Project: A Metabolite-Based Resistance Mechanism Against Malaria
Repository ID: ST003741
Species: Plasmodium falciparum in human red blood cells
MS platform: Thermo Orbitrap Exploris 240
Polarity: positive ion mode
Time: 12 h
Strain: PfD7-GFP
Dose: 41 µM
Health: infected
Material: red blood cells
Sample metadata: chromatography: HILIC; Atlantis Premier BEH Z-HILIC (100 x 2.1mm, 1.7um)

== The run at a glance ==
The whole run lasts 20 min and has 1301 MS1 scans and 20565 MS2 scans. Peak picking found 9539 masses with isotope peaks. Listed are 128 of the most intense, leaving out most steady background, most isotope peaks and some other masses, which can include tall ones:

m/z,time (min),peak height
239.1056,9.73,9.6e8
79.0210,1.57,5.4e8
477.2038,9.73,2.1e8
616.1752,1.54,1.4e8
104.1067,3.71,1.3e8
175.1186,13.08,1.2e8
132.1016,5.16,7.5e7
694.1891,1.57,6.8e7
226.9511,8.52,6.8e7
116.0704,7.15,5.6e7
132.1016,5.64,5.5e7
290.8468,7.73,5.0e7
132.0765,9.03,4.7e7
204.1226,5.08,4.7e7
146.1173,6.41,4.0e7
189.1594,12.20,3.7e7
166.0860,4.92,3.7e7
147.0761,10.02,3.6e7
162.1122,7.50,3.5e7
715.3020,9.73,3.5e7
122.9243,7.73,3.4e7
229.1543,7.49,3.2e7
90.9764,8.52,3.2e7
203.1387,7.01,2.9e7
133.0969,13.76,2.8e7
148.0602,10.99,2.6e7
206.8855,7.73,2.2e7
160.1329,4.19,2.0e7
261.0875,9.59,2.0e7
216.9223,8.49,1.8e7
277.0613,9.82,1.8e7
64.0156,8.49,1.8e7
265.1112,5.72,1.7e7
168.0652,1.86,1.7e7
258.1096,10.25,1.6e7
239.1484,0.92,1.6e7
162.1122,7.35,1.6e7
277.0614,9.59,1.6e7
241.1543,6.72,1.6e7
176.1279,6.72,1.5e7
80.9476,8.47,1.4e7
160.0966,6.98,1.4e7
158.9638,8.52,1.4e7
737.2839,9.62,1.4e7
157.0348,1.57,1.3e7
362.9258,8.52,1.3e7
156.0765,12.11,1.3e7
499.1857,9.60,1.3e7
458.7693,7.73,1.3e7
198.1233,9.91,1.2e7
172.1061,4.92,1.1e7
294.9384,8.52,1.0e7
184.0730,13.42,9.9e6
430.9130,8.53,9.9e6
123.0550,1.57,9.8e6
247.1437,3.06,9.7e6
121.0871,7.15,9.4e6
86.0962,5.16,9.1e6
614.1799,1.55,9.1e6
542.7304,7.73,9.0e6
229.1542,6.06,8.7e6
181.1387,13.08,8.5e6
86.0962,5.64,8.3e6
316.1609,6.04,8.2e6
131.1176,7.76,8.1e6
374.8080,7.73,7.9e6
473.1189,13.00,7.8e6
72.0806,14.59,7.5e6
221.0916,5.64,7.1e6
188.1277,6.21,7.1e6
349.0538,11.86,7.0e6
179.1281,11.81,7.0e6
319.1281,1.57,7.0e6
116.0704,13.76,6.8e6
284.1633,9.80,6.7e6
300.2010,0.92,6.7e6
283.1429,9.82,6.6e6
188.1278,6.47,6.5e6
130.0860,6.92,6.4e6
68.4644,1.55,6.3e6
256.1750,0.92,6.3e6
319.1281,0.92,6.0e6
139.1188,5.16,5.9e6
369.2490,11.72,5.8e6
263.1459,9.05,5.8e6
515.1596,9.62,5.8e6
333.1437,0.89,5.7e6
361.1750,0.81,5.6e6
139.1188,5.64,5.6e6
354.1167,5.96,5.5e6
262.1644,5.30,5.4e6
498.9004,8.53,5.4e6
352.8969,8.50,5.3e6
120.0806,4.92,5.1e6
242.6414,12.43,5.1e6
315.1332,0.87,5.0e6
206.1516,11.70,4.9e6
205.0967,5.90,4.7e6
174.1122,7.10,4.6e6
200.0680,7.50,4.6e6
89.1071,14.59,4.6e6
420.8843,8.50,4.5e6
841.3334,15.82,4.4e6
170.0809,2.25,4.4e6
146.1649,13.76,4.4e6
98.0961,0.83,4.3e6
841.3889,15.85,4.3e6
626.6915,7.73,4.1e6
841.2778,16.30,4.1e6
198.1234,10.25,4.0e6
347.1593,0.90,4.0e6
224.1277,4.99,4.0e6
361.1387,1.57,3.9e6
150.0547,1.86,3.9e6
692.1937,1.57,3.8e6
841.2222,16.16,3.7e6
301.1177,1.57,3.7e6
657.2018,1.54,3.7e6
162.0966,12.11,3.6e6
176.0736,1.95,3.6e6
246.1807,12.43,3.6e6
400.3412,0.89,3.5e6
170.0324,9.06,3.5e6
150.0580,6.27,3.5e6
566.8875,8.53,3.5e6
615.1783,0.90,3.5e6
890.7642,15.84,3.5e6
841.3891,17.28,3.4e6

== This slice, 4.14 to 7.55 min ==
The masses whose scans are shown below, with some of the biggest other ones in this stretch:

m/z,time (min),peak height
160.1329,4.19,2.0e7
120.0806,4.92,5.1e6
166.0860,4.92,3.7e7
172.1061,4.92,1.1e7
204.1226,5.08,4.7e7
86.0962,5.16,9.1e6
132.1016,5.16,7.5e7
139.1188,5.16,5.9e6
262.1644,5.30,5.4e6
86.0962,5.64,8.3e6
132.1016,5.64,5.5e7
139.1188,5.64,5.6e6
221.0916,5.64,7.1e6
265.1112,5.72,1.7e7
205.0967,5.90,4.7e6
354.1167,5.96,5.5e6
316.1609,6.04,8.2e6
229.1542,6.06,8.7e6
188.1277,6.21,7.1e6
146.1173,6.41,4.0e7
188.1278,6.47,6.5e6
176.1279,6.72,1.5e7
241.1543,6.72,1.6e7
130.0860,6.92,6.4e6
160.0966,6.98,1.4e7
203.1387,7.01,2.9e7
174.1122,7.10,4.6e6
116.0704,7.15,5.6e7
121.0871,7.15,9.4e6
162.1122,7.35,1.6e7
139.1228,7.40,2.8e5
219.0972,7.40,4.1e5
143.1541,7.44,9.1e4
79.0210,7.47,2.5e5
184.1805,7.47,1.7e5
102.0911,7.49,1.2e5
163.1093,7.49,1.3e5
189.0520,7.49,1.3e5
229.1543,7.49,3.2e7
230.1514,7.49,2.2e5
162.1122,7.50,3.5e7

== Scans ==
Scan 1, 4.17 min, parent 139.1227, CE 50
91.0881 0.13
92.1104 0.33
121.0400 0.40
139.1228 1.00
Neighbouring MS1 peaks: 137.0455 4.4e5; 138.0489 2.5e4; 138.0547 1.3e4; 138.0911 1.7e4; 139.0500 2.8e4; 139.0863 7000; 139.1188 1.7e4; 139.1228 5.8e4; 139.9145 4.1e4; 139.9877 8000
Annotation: Ion formula C8H15N2+; adduct and structure open. This scan alone may not settle the call.

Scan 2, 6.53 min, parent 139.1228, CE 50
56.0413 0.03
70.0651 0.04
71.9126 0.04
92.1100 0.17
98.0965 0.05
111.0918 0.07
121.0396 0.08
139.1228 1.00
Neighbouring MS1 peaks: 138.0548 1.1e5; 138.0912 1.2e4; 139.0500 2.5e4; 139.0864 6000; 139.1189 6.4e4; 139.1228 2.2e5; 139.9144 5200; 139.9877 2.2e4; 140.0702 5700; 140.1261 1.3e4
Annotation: Ion formula C8H15N2+; adduct and structure open.

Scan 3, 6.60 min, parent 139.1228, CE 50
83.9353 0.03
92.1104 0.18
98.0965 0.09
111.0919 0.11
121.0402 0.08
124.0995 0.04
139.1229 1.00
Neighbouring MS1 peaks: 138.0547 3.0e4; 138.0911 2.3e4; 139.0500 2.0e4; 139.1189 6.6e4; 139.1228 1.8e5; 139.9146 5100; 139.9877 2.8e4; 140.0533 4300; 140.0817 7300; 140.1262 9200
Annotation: Ion formula C8H15N2+; adduct and structure open.

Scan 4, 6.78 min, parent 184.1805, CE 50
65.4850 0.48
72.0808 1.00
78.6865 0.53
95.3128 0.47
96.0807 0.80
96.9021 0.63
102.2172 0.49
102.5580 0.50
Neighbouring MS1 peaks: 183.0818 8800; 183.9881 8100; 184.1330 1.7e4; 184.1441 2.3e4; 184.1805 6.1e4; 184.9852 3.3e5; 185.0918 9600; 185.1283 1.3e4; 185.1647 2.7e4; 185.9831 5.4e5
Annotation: Ion C10H22N3+, likely [M+H]+ of C10H21N3; structure open. Much of the strong signal is not assigned to this ion.

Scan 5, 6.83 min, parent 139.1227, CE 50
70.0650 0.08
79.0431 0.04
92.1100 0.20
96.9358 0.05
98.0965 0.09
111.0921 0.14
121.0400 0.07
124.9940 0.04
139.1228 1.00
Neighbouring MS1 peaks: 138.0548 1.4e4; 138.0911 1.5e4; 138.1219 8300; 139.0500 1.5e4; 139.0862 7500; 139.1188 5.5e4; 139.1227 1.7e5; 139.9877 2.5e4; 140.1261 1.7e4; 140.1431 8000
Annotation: Ion formula C8H15N2+; adduct and structure open.

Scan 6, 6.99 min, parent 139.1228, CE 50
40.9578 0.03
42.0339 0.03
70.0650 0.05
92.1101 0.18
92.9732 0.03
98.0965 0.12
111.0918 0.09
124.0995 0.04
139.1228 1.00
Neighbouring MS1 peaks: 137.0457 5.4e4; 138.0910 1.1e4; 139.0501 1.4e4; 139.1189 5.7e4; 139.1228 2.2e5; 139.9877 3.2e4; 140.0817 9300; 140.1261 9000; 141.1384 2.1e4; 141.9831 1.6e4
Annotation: Ion formula C8H15N2+; adduct and structure open. Estimated probability 1.00.
Assigned peaks:
  139.1228 = C8H15N2+ (precursor)
  111.0918 = C6H11N2+ loss of C2H4
  98.0965 = C6H12N+ loss of C2H3N
  70.0650 = C4H8N+ loss of C4H7N
  42.0339 = C2H4N+ loss of C6H11N

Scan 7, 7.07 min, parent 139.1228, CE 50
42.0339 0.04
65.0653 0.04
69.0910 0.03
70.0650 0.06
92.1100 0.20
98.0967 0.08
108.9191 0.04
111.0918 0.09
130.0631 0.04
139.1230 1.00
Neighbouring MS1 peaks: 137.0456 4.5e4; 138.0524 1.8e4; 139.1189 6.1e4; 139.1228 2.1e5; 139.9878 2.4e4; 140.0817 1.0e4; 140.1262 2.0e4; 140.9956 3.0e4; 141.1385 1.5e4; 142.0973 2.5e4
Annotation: Ion formula C8H15N2+; adduct and structure open. This scan alone may not settle the call.

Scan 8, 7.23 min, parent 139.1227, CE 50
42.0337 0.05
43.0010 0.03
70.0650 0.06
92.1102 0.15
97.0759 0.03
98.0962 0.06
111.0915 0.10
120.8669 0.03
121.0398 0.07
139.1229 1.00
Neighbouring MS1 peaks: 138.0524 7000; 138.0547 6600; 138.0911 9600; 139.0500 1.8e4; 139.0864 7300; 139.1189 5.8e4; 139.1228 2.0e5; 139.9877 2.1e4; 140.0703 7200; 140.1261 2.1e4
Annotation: Ion formula C8H15N2+; adduct and structure open. Estimated probability 1.00.
Assigned peaks:
  139.1229 = C8H15N2+ (precursor)
  111.0915 = C6H11N2+ loss of C2H4
  98.0962 = C6H12N+ loss of C2H3N
  97.0759 = C5H9N2+ loss of C3H6
  70.0650 = C4H8N+ loss of C4H7N
  42.0337 = C2H4N+ loss of C6H11N

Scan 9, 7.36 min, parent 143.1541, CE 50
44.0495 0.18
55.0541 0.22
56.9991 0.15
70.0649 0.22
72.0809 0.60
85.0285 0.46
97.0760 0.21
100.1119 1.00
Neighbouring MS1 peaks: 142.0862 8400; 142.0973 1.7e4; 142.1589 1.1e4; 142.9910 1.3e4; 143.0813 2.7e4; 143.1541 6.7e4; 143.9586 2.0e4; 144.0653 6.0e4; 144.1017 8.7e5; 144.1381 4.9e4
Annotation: Ion formula C8H19N2+; adduct and structure open. Estimated probability 0.99.
Assigned peaks:
  100.1119 = C6H14N+ loss of C2H5N
  72.0809 = C4H10N+ loss of C4H9N
  70.0649 = C4H8N+ loss of C4H11N
  55.0541 = C4H7+ loss of C4H12N2
  44.0495 = C2H6N+ loss of C6H13N

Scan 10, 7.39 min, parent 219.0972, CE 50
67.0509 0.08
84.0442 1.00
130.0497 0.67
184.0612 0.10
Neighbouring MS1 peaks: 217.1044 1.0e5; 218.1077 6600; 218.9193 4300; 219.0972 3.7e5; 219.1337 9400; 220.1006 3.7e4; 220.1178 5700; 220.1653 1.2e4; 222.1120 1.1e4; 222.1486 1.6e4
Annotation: Ion formula C8H15N2O5+; adduct and structure open. Estimated probability 1.00.
Assigned peaks:
  184.0612 = C8H10NO4+ loss of H2O + NH3
  130.0497 = C5H8NO3+ loss of C3H7NO2
  84.0442 = C4H6NO+
Structure candidates for C8H14N2O5 [M+H]+, most likely first:
  Alanine glutamate, CC(N)C(=O)NC(CCC(=O)O)C(=O)O: 15%
  CC(NC(=O)CCC(N)C(=O)O)C(=O)O: 6%
  none of these: 79%

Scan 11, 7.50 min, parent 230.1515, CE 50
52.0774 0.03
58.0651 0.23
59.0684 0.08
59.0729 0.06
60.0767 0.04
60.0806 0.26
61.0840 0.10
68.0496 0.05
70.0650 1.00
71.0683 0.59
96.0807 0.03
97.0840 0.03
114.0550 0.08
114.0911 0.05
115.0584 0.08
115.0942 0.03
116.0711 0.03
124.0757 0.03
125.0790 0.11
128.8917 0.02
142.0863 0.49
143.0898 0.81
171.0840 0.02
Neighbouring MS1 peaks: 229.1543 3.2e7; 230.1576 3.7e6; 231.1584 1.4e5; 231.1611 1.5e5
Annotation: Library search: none. Formula: undetermined. Small ions: 142.0863 C7H12NO2+, 114.0911 C6H12NO+, 114.0550 C5H8NO2+, 70.0650 C4H8N+, 60.0806 C3H10N+, 58.0651 C3H8N+. The spectrum may be mixed.

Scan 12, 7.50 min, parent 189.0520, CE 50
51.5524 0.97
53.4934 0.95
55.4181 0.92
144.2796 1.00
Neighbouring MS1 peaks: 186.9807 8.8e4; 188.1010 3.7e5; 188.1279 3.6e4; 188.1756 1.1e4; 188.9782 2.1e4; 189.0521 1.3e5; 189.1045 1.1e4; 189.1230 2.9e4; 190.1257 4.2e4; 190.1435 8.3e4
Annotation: Ion formula probably C6H14KO4+. Another ion of the same compound would help confirm this. Much of the strong signal is not assigned to this ion.

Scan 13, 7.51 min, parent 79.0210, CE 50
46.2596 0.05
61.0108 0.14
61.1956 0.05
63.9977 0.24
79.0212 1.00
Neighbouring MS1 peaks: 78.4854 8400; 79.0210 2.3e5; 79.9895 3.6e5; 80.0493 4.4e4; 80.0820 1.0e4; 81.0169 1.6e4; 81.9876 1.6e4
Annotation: [M+H]+ of C2H6OS: Dimethyl sulfoxide, C[S+](C)[O-]. Estimated probability 0.90.
Assigned peaks:
  79.0212 = C2H7OS+ (precursor)
  61.0108 = C2H5S+ loss of H2O
Structure candidates for C2H6OS [M+H]+, most likely first:
  Dimethyl sulfoxide, C[S+](C)[O-]: 90%
  none of these: 10%

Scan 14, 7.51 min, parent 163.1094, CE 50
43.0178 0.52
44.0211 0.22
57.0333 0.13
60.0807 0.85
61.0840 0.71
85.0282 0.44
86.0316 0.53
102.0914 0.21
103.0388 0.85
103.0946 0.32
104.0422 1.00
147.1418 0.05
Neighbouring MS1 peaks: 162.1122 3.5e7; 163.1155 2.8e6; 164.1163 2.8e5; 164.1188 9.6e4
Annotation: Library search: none. Formula: undetermined. Small ions: 103.0388 C4H7O3+, 102.0914 C5H12NO+, 60.0807 C3H10N+, 57.0333 C3H5O+, 43.0178 C2H3O+. The spectrum may be mixed.

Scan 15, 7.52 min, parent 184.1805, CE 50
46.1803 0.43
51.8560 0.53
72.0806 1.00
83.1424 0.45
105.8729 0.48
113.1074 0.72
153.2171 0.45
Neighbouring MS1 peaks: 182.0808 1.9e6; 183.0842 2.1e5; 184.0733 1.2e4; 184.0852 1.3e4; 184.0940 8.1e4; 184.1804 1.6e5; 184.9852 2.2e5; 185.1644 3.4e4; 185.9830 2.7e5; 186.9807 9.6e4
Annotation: Ion C10H22N3+, likely [M+H]+ of C10H21N3; structure open. Much of the strong signal is not assigned to this ion.

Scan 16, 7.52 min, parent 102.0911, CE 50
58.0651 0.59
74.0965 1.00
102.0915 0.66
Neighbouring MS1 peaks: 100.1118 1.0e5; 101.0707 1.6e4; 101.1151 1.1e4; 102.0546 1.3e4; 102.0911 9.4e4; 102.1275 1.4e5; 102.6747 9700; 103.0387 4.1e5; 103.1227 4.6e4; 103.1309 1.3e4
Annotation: Ion formula C5H12NO+; adduct and structure open. Possibly formed in the source. Estimated probability 1.00.
Assigned peaks:
  102.0915 = C5H12NO+ (precursor)
  74.0965 = C4H12N+ loss of CO
  58.0651 = C3H8N+ loss of C2H4O

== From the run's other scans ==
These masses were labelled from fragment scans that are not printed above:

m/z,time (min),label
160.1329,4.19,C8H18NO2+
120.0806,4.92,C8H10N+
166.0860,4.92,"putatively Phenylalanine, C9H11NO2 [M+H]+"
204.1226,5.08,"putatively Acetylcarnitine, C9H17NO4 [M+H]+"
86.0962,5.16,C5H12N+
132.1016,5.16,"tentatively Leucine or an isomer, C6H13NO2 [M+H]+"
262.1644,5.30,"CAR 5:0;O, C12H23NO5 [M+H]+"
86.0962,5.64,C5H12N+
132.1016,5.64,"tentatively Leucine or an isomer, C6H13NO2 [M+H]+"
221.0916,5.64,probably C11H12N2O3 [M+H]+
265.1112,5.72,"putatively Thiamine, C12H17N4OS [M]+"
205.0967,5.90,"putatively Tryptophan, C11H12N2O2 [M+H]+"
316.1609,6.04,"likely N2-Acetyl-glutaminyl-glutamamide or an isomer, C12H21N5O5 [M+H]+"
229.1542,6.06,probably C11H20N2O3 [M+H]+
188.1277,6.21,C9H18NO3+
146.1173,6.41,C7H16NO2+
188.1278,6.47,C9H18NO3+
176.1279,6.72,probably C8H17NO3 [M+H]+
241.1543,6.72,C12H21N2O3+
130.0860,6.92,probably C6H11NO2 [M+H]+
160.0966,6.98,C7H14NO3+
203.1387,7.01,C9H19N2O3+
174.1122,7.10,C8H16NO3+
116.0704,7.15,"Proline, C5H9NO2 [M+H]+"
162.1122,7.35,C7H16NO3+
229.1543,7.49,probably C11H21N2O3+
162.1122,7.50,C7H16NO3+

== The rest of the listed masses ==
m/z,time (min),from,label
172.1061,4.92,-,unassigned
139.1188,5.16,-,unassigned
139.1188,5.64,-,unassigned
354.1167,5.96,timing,probably [M+K]+ of the molecule that gives 316.1609 (likely N2-Acetyl-glutaminyl-glutamamide or an isomer)
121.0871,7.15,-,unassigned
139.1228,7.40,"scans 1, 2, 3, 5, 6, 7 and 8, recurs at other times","probably C8H15N2+ (perhaps background, or a peak's tail)"
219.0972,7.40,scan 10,C8H15N2O5+
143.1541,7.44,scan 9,C8H19N2+
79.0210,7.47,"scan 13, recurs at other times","Dimethyl sulfoxide, C2H6OS [M+H]+, usually a lab contaminant (perhaps background, or a peak's tail)"
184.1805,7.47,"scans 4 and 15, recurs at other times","probably C10H21N3 [M+H]+ (the spectrum may be mixed) (perhaps background, or a peak's tail)"
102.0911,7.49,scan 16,C5H12NO+
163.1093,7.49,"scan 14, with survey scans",probably an isotope peak of 162.1122
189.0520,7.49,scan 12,tentatively C6H14KO4+ (the spectrum may be mixed)
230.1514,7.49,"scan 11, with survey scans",probably an isotope peak of 229.1543

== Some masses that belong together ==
- At 6.04 min, 2 masses probably come from one molecule, likely N2-Acetyl-glutaminyl-glutamamide or an isomer (C12H21N5O5): 316.1609 [M+H]+ and 354.1167 [M+K]+.